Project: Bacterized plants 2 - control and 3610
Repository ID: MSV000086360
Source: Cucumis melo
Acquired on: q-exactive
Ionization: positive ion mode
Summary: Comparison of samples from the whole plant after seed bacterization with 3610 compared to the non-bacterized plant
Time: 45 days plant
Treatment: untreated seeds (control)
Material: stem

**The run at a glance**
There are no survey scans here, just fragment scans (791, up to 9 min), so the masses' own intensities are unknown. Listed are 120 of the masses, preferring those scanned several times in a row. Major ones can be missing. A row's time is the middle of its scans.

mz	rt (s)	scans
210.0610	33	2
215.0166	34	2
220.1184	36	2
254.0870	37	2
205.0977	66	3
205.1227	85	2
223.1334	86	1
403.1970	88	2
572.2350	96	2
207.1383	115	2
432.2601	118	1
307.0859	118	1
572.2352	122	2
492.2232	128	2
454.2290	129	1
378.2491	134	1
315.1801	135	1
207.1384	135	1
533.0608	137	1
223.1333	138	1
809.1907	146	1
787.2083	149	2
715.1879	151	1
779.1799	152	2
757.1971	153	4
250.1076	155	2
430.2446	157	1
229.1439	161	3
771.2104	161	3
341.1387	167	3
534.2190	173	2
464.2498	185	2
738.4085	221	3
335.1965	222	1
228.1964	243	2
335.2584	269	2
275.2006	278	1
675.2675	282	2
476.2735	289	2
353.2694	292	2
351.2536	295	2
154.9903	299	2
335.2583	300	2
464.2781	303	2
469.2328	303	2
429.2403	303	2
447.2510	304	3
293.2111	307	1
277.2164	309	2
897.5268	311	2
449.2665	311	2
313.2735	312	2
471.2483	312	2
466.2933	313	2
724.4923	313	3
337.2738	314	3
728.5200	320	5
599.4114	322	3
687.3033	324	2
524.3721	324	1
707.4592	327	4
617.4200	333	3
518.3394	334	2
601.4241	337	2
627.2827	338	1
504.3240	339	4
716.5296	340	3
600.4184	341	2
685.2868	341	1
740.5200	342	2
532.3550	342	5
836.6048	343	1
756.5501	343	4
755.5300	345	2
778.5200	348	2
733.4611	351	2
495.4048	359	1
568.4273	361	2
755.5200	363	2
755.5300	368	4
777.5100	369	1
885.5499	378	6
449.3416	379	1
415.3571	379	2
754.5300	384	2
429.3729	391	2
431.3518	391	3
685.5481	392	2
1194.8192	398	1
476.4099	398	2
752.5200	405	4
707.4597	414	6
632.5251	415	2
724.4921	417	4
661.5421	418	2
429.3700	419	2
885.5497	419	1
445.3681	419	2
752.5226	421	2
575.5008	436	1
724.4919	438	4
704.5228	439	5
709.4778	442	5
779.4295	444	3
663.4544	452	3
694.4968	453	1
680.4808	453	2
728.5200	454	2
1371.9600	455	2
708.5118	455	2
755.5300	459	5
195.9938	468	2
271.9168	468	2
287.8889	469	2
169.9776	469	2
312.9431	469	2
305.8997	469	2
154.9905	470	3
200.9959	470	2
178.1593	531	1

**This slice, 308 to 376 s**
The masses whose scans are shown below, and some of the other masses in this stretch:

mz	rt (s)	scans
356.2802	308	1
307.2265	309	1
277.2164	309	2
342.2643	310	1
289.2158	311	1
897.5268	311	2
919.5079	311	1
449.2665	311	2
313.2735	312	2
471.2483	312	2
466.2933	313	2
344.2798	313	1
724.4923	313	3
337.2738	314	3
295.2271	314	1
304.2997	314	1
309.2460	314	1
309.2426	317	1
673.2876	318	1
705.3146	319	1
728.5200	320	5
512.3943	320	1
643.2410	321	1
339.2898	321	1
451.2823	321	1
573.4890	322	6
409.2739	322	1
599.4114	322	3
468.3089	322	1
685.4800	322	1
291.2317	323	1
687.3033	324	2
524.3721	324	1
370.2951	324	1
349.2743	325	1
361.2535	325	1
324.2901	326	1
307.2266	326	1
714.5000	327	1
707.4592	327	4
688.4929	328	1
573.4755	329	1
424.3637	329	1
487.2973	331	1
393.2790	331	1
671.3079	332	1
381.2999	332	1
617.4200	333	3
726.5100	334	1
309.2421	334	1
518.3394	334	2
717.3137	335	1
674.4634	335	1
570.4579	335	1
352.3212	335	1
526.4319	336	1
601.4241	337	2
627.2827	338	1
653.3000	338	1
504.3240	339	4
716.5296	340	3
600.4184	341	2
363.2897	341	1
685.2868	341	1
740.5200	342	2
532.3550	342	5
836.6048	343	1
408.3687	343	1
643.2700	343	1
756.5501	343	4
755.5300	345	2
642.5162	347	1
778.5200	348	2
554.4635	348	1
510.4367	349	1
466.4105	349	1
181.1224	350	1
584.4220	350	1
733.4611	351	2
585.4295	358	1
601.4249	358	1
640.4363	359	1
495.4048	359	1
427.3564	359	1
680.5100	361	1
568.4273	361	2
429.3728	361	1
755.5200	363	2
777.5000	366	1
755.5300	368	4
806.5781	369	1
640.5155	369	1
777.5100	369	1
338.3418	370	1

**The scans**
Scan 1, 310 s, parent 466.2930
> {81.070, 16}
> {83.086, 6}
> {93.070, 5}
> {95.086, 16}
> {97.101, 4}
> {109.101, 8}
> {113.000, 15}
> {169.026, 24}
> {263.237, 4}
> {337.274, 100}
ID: Tentatively CCCCCC=CCC=CCCCCCCCC(=O)OCC(O)COP(=O)(O)OC or a related isomer (C22H41O7P, [M+NH4]+). Class: Glycerophospholipids.

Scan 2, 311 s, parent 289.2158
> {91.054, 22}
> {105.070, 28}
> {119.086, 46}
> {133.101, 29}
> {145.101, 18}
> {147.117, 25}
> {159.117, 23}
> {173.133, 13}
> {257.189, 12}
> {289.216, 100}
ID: Composition C19H29O2+; not identified further.

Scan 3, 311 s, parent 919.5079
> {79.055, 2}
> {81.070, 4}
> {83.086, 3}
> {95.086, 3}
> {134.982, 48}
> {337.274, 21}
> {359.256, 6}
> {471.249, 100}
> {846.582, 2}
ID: Elutes with scan 1, and together they fit one molecule, C22H41O7P, as [M+NH4]+ there and [2M+Na]+ here. That would make the ion C44H82NaO14P2+.

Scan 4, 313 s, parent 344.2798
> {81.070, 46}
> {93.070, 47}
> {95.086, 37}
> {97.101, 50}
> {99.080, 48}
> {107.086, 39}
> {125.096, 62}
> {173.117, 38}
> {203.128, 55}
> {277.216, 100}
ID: Composition C19H38NO4+; not identified further. Class: Fatty Acyls.

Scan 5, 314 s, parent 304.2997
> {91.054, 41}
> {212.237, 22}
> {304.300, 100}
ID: Composition C21H38N+; not identified further. Class: Benzene and substituted derivatives.

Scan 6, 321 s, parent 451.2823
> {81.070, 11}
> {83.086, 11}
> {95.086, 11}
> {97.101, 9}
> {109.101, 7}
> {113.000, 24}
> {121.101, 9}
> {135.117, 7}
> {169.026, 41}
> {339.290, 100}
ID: Tentatively CCCCCCCCC=CCCCCCCCC(=O)OCC(O)COP(=O)(O)OC or a related isomer (C22H43O7P, [M+H]+). Class: Glycerophospholipids.

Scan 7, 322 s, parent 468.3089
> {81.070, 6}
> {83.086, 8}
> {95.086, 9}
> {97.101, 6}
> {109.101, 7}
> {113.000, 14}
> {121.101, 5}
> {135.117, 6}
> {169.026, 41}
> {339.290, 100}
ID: Elutes with scan 6, and together they fit one molecule, C22H43O7P, as [M+H]+ there and [M+NH4]+ here. That would make the ion C22H47NO7P+.
Chance of each structure for C22H43O7P [M+NH4]+: CCCCCCCCC=CCCCCCCCC(=O)OCC(O)COP(=O)(O)OC, p=0.49 | CCCCCCCCC=CCCCCCCCC(=O)OC(CO)COP(=O)(O)OC, p=0.07 | not listed, p=0.44

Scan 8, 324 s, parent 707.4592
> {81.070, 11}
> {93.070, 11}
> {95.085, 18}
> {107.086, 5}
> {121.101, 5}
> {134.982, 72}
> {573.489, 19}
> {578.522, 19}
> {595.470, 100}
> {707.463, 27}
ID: Likely formula C38H69O8P ([M+Na]+, ion C38H69NaO8P+). Class: Glycerophospholipids.

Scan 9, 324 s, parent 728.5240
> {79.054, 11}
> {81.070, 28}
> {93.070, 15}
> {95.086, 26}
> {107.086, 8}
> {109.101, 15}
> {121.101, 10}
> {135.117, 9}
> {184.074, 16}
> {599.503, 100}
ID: Tentative composition C40H75NO8P+. Class: Glycerophospholipids.

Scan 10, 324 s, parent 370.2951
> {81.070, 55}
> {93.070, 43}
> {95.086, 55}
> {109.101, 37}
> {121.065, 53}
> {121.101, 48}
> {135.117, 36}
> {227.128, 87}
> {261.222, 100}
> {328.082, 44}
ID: Likely formula C21H36O4 ([M+NH4]+, ion C21H40NO4+).

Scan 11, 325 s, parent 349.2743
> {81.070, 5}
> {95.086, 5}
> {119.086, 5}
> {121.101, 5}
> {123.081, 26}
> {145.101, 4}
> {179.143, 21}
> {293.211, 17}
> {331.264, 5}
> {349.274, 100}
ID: Precursor loses H2O to 331.264, C4H8 to 293.211. Likely formula C22H36O3 ([M+H]+, ion C22H37O3+). This scan alone may not settle the call.

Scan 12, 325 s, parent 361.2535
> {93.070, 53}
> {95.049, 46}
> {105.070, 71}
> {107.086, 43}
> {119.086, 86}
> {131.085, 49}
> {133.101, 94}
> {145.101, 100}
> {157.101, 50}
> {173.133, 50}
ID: Fragments with one fitting formula: 145.101 C11H13+, 133.101 C10H13+, 119.086 C9H11+, 105.070 C8H9+, 93.070 C7H9+. Tentative formulas, best first: C26H33O+, score 0.88.

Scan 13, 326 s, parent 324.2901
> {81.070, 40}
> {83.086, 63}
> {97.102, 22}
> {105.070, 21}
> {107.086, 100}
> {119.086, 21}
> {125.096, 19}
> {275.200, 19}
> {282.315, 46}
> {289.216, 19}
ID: Composition C20H38NO2+; not identified further.
Chance of each structure for C20H34O2 [M+NH4]+: mestanolone m, CC12CCC(O)CC1CCC1C2CCC2(C)C1CCC2(C)O, p=0.11 | not listed, p=0.89

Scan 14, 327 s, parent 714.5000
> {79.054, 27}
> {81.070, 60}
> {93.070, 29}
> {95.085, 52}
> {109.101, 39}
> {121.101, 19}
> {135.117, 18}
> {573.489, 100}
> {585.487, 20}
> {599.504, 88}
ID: Fragments with one fitting formula: 109.101 C8H13+, 95.085 C7H11+, 93.070 C7H9+, 81.070 C6H9+, 79.054 C6H7+. Tentative formulas, best first: C39H74NO6P2+, score 0.46.

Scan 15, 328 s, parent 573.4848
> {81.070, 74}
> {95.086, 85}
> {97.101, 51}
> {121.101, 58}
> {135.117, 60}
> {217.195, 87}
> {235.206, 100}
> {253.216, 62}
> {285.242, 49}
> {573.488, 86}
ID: Fragments with one fitting formula: 135.117 C10H15+, 121.101 C9H13+, 97.101 C7H13+, 95.086 C7H11+, 81.070 C6H9+.

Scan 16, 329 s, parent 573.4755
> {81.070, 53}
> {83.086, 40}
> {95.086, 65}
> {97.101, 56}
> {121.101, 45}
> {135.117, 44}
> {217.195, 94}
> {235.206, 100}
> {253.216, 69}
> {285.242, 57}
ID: Likely formula C33H64O7 ([M+H]+, ion C33H65O7+).

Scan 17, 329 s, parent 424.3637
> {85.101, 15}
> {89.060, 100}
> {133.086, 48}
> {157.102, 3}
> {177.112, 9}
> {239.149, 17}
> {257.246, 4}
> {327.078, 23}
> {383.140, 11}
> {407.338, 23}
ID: Likely Laureth-5, CCCCCCCCCCCCOCCOCCOCCOCCOCCO or a close isomer (C22H46O6, [M+NH4]+). Class: Organooxygen compounds.

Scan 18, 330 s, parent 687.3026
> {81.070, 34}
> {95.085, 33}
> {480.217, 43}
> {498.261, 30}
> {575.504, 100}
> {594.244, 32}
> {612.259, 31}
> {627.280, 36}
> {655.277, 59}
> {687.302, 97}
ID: Precursor loses CH4O to 655.277, C2H4O2 to 627.280. Tentative composition C37H43N4O9+. The call may need more than this one scan.

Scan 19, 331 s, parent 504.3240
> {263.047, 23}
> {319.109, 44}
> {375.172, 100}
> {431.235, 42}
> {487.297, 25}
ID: Precursor loses NH3 to 487.297. [M+NH4]+ of C29H43O4P; best candidate, uncertain: CC(C)(C)c1cc2c(c(C(C)(C)C)c1)OP(=O)(O)Oc1c(cc(C(C)(C)C)cc1C(C)(C)C)C2.
Chance of each structure for C29H43O4P [M+NH4]+: CC(C)(C)c1cc2c(c(C(C)(C)C)c1)OP(=O)(O)Oc1c(cc(C(C)(C)C)cc1C(C)(C)C)C2, p=0.63 | not listed, p=0.37

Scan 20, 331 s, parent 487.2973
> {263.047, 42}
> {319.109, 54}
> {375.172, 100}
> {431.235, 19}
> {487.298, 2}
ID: Precursor loses C4H8 to 431.235. [M+H]+ of C29H43O4P; best candidate, uncertain: CC(C)(C)c1cc2c(c(C(C)(C)C)c1)OP(=O)(O)Oc1c(cc(C(C)(C)C)cc1C(C)(C)C)C2. Class: Organic phosphoric acids and derivatives.
Chance of each structure for C29H43O4P [M+H]+: CC(C)(C)c1cc2c(c(C(C)(C)C)c1)OP(=O)(O)Oc1c(cc(C(C)(C)C)cc1C(C)(C)C)C2, p=0.54 | CC(C)(C)c1ccc2c(C(C)(C)C)c1Cc1c(C(C)(C)C)ccc(c1C(C)(C)C)OP(=O)(O)O2, p=0.04 | COP1(=O)Oc2c(cc(C(C)(C)C)cc2C(C)(C)C)-c2cc(C(C)(C)C)cc(C(C)(C)C)c2O1, p=0.04 | CC(C)(C)c1cc2c(c(C(C)(C)C)c1)Cc1c(cc(C(C)(C)C)cc1C(C)(C)C)OP(=O)(O)O2, p=0.04 | not listed, p=0.34

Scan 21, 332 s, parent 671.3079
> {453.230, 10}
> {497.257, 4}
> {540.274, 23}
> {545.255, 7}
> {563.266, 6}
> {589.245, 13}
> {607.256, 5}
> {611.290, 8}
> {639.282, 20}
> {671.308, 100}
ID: Likely formula C37H42N4O8 ([M+H]+, ion C37H43N4O8+). Class: Tetrapyrroles and derivatives.
Chance of each structure for C37H42N4O8 [M+H]+: CCC1c2cc3[nH]c(c(C(=O)C(=O)OC)c4nc(cc5[nH]c(cc(n2)C1C)c(C(C)=O)c5C)C(C)C4CCC(=O)OC)c(C(=O)OC)c3C, p=0.10 | not listed, p=0.90

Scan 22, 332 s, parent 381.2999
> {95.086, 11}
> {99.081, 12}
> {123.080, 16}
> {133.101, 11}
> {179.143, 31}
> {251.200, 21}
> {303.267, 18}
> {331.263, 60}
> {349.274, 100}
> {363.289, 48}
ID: Composition C23H41O4+; not identified further.

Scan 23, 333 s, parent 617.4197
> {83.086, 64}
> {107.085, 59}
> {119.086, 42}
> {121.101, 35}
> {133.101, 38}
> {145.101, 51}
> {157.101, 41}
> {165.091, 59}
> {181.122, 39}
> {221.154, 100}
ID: Likely formula C40H56O5 ([M+H]+, ion C40H57O5+). Class: Prenol lipids.

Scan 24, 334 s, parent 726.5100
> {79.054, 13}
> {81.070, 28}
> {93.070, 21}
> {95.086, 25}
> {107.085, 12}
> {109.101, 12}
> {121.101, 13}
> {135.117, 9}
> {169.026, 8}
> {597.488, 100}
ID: Tentatively CCC=CCC=CCC=CCCCCCCCC(=O)OC(COC(=O)CCCCCCCC=CCC=CCCCCC)COP(=O)(O)OC or a related isomer (C40H69O8P, [M+NH4]+). Class: Glycerophospholipids.

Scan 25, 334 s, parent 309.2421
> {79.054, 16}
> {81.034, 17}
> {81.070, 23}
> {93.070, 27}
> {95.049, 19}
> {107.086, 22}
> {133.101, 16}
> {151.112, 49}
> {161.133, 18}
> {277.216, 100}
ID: Precursor loses CH4O to 277.216. Probably FA 18:3;O methyl ester, C19H32O3, as [M+H]+.

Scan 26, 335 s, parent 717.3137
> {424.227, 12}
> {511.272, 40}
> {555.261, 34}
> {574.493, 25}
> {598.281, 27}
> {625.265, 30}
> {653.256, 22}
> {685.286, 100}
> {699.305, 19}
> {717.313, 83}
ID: Precursor loses CH4O to 685.286, C6H10O5 to 555.261. Tentative composition C38H45N4O10+.
Chance of each structure for C38H44N4O10 [M+H]+: COC(=O)CCc1c(CC(=O)OC)c2cc3nc(cc4nc(cc5[nH]c(cc1[nH]2)c(CCC(=O)OC)c5CC(=O)OC)C(C)(O)C4(C)O)C(C)=C3C, p=0.11 | COC(=O)CCc1c(CC(=O)OC)c2cc3nc(cc4[nH]c(cc5nc(cc1[nH]2)C(O)(CCC(=O)OC)C5(O)CC(=O)OC)c(C)c4C)C(C)=C3C, p=0.07 | not listed, p=0.82

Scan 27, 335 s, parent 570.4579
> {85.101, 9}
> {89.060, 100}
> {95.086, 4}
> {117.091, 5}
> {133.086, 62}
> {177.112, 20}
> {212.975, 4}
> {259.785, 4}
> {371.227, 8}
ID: Likely formula C29H60O9 ([M+NH4]+, ion C29H64NO9+). Class: Organooxygen compounds.
Chance of each structure for C29H60O9 [M+NH4]+: CCCCCCCCCCCC(C)OCCOCCOCCOCCOCCOCCOCCOCCO, p=0.26 | CCCCCCCCCCCCCOCCOCCOCCOCCOCCOCCOCCOCCO, p=0.14 | CCCCCCCCCCC(CC)OCCOCCOCCOCCOCCOCCOCCOCCO (in silico), p=0.04 | CCCCCCC(CCCCCC)OCCOCCOCCOCCOCCOCCOCCOCCO (in silico), p=0.03 | not listed, p=0.53

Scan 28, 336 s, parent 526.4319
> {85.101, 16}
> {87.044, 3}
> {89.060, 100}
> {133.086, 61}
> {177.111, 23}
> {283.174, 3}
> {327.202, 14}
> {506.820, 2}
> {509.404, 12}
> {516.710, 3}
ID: Likely formula C27H56O8 ([M+NH4]+, ion C27H60NO8+). Class: Organooxygen compounds.
Chance of each structure for C27H56O8 [M+NH4]+: CCCCCCCCCCCCCOCCOCCOCCOCCOCCOCCOCCO, p=0.19 | CCCCCCCCCCCC(C)OCCOCCOCCOCCOCCOCCOCCO (in silico), p=0.10 | not listed, p=0.71

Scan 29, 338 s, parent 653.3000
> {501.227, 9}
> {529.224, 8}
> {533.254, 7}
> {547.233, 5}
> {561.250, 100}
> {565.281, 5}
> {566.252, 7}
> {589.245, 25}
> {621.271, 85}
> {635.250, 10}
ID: Likely formula C37H40N4O7 ([M+H]+, ion C37H41N4O7+). Class: Tetrapyrroles and derivatives.
Chance of each structure for C37H40N4O7 [M+H]+: C=Cc1c2[nH]c(c1C)C=C1N=C(C(=C(O)C(=O)OC)C3=NC(=CC4=NC(=C2)C(C)=C4CC)C(C)=C3C(=O)OC)C(CCC(=O)OC)C1C, p=0.20 | C=Cc1c(C)c2cc3nc(c4c5nc(cc6[nH]c(cc1[nH]2)c(C)c6CC)C(C)=C5C(=O)OC4(OC)C(=O)OC)C(CCC(=O)OC)C3C, p=0.12 | C=CC1=C(C)C2=NC1=Cc1[nH]c(c(CC)c1C)C=C1N=C(C(C(=O)OC)=C1C)C(C(=O)OC)=C1N=C(C2=CO)C(C)C1CCC(=O)OC, p=0.08 | C=CC1=C(C)C2=NC1=CC1=NC(=C(CC)C1=CO)C=C1N=C(C(CC(=O)OC)=C3NC(=C2)C(C)C3CCC(=O)OC)C(C(=O)OC)=C1C, p=0.08 | not listed, p=0.52

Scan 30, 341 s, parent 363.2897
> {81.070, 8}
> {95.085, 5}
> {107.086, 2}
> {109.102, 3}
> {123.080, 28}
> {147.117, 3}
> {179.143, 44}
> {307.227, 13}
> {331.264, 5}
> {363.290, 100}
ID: Composition C23H39O3+; not identified further. Class: Fatty Acyls.

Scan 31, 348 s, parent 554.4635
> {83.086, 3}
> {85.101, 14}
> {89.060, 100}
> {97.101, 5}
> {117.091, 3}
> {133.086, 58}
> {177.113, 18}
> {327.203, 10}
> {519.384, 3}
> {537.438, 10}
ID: Likely formula C29H60O8 ([M+NH4]+, ion C29H64NO8+). Class: Organooxygen compounds.
Chance of each structure for C29H60O8 [M+NH4]+: CCCCCCCCCCCCCCCOCCOCCOCCOCCOCCOCCOCCO, p=0.48 | not listed, p=0.52

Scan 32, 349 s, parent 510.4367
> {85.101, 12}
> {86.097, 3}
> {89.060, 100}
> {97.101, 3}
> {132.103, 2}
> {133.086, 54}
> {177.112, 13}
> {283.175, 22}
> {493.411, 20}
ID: Likely formula C27H56O7 ([M+NH4]+, ion C27H60NO7+). Class: Organooxygen compounds.
Chance of each structure for C27H56O7 [M+NH4]+: CCCCCCCCCCCCCCCOCCOCCOCCOCCOCCOCCO, p=0.50 | not listed, p=0.50

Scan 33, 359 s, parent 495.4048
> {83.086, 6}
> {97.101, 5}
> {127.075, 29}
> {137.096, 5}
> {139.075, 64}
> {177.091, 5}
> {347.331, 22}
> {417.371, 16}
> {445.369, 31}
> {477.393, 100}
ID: Likely formula C30H54O5 ([M+H]+, ion C30H55O5+).

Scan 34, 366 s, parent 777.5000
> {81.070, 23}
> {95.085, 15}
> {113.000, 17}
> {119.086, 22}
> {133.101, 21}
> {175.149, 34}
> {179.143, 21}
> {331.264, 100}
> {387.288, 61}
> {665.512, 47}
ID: Fragments with one fitting formula: 133.101 C10H13+, 119.086 C9H11+, 95.085 C7H11+, 81.070 C6H9+.

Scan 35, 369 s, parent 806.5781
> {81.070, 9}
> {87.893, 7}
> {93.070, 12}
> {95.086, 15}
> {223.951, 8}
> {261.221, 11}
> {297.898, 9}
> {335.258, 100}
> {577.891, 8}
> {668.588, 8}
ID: Fragments with one fitting formula: 95.086 C7H11+, 93.070 C7H9+, 81.070 C6H9+.

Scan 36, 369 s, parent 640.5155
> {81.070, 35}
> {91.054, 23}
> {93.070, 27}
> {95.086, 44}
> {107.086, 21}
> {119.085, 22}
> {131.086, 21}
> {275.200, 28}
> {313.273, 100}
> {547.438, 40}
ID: Likely formula C37H66O7 ([M+NH4]+, ion C37H70NO7+).

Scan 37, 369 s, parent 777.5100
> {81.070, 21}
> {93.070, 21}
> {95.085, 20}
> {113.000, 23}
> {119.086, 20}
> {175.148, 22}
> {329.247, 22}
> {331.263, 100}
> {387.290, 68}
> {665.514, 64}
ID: Fragments with one fitting formula: 119.086 C9H11+, 95.085 C7H11+, 93.070 C7H9+, 81.070 C6H9+.

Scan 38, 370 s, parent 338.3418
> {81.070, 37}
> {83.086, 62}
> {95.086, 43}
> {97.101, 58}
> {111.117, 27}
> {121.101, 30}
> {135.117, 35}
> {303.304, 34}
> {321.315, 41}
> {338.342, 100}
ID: Precursor loses NH3 to 321.315, H2O + NH3 to 303.304. Likely formula C22H43NO ([M+H]+, ion C22H44NO+). Class: Fatty Acyls.

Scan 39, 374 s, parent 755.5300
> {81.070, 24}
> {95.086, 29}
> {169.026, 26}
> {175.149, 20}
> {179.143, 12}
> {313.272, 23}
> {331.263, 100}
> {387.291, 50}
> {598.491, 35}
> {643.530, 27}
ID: Fragments with one fitting formula: 95.086 C7H11+, 81.070 C6H9+.

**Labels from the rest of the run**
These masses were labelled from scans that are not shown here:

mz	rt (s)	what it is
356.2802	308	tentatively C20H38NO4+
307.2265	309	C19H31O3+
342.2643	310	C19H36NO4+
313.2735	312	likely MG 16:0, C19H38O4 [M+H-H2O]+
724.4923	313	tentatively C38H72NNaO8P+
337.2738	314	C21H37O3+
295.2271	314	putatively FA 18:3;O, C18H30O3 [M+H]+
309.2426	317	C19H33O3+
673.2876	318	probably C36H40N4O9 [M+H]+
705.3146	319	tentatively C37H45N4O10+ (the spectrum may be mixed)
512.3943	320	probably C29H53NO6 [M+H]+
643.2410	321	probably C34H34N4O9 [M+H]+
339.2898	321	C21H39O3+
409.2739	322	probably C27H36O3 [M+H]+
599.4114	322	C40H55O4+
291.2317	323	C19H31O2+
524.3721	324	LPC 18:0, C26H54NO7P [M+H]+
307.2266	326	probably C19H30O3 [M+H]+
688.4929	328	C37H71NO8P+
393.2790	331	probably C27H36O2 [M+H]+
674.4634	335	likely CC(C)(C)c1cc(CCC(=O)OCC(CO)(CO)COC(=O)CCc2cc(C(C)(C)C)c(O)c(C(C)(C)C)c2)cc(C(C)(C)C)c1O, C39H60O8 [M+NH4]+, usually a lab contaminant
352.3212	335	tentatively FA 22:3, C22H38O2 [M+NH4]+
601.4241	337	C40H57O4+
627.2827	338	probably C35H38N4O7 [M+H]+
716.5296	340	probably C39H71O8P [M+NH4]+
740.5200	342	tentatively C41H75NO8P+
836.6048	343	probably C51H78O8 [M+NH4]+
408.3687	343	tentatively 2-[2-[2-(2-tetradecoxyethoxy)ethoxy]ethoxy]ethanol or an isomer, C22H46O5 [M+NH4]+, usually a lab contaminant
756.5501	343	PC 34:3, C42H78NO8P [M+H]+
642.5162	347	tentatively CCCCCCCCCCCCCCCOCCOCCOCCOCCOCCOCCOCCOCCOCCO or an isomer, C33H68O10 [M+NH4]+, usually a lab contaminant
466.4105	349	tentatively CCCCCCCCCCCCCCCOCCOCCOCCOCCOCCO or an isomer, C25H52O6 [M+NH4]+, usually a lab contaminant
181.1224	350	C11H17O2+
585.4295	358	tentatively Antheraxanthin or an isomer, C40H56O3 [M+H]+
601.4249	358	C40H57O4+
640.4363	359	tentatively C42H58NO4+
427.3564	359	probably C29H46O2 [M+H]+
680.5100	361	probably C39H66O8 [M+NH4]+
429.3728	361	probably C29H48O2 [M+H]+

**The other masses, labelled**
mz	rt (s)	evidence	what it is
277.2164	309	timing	probably [M+H-H2O]+ of the molecule that gives 295.2271 (putatively FA 18:3;O)
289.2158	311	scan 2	C19H29O2+
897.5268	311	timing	probably [2M+H]+ of the molecule that gives 466.2933 (tentatively CCCCCC=CCC=CCCCCCCCC(=O)OCC(O)COP(=O)(O)OC or an isomer)
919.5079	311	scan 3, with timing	probably [2M+Na]+ of the molecule that gives 466.2933 (tentatively CCCCCC=CCC=CCCCCCCCC(=O)OCC(O)COP(=O)(O)OC or an isomer)
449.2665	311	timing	probably [M+H]+ of the molecule that gives 466.2933 (tentatively CCCCCC=CCC=CCCCCCCCC(=O)OCC(O)COP(=O)(O)OC or an isomer)
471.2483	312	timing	probably [M+Na]+ of the molecule that gives 466.2933 (tentatively CCCCCC=CCC=CCCCCCCCC(=O)OCC(O)COP(=O)(O)OC or an isomer)
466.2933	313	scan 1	tentatively CCCCCC=CCC=CCCCCCCCC(=O)OCC(O)COP(=O)(O)OC or an isomer, C22H41O7P [M+NH4]+
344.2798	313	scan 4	C19H38NO4+
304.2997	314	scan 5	C21H38N+
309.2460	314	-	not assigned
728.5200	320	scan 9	tentatively C40H75NO8P+
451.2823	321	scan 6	tentatively CCCCCCCCC=CCCCCCCCC(=O)OCC(O)COP(=O)(O)OC or an isomer, C22H43O7P [M+H]+
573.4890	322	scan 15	not assigned
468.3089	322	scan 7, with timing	probably [M+NH4]+ of the molecule that gives 451.2823 (tentatively CCCCCCCCC=CCCCCCCCC(=O)OCC(O)COP(=O)(O)OC or an isomer)
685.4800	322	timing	probably [M+H]+ of the molecule that gives 707.4592 (C38H69O8P)
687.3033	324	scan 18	tentatively C37H43N4O9+
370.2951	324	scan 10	probably C21H36O4 [M+NH4]+
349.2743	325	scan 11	probably C22H36O3 [M+H]+
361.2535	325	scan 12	not assigned
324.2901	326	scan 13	C20H38NO2+
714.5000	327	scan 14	not assigned
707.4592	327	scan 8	probably C38H69O8P [M+Na]+
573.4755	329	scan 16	probably C33H64O7 [M+H]+
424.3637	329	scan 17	likely Laureth-5 or an isomer, C22H46O6 [M+NH4]+, usually a lab contaminant
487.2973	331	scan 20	tentatively CC(C)(C)c1cc2c(c(C(C)(C)C)c1)OP(=O)(O)Oc1c(cc(C(C)(C)C)cc1C(C)(C)C)C2, C29H43O4P [M+H]+, usually a lab contaminant
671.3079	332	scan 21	probably C37H42N4O8 [M+H]+
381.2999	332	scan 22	C23H41O4+
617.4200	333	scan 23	probably C40H56O5 [M+H]+
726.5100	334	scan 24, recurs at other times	tentatively CCC=CCC=CCC=CCCCCCCCC(=O)OC(COC(=O)CCCCCCCC=CCC=CCCCCC)COP(=O)(O)OC or an isomer, C40H69O8P [M+NH4]+ (perhaps background, or a peak's tail)
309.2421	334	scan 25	likely FA 18:3;O methyl ester, C19H32O3 [M+H]+
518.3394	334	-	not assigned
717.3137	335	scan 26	tentatively C38H45N4O10+
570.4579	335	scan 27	probably C29H60O9 [M+NH4]+
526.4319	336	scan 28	probably C27H56O8 [M+NH4]+
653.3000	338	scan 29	probably C37H40N4O7 [M+H]+
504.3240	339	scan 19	tentatively CC(C)(C)c1cc2c(c(C(C)(C)C)c1)OP(=O)(O)Oc1c(cc(C(C)(C)C)cc1C(C)(C)C)C2, C29H43O4P [M+NH4]+, usually a lab contaminant
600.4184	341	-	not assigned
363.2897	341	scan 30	C23H39O3+
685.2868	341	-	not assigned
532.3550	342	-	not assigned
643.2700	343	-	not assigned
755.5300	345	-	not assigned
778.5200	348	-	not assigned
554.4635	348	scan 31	probably C29H60O8 [M+NH4]+
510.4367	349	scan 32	probably C27H56O7 [M+NH4]+
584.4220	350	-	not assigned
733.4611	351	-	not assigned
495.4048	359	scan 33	probably C30H54O5 [M+H]+
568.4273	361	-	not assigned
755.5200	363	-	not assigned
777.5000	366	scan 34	not assigned
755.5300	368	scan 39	not assigned
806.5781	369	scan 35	not assigned
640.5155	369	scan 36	probably C37H66O7 [M+NH4]+
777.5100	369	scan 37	not assigned
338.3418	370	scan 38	probably C22H43NO [M+H]+

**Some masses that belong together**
- At 313 s, 5 masses probably come from one molecule, tentatively CCCCCC=CCC=CCCCCCCCC(=O)OCC(O)COP(=O)(O)OC or an isomer (C22H41O7P): 466.2933 [M+NH4]+, 449.2665 [M+H]+, 471.2483 [M+Na]+, 897.5268 [2M+H]+ and 919.5079 [2M+Na]+.
- At 314 s, 2 masses probably come from one molecule, putatively FA 18:3;O (C18H30O3): 295.2271 [M+H]+ and 277.2164 [M+H-H2O]+.
- At 321 s, 2 masses probably come from one molecule, tentatively CCCCCCCCC=CCCCCCCCC(=O)OCC(O)COP(=O)(O)OC or an isomer (C22H43O7P): 451.2823 [M+H]+ and 468.3089 [M+NH4]+.
- At 327 s, 2 masses probably come from one molecule, C38H69O8P: 707.4592 [M+Na]+ and 685.4800 [M+H]+.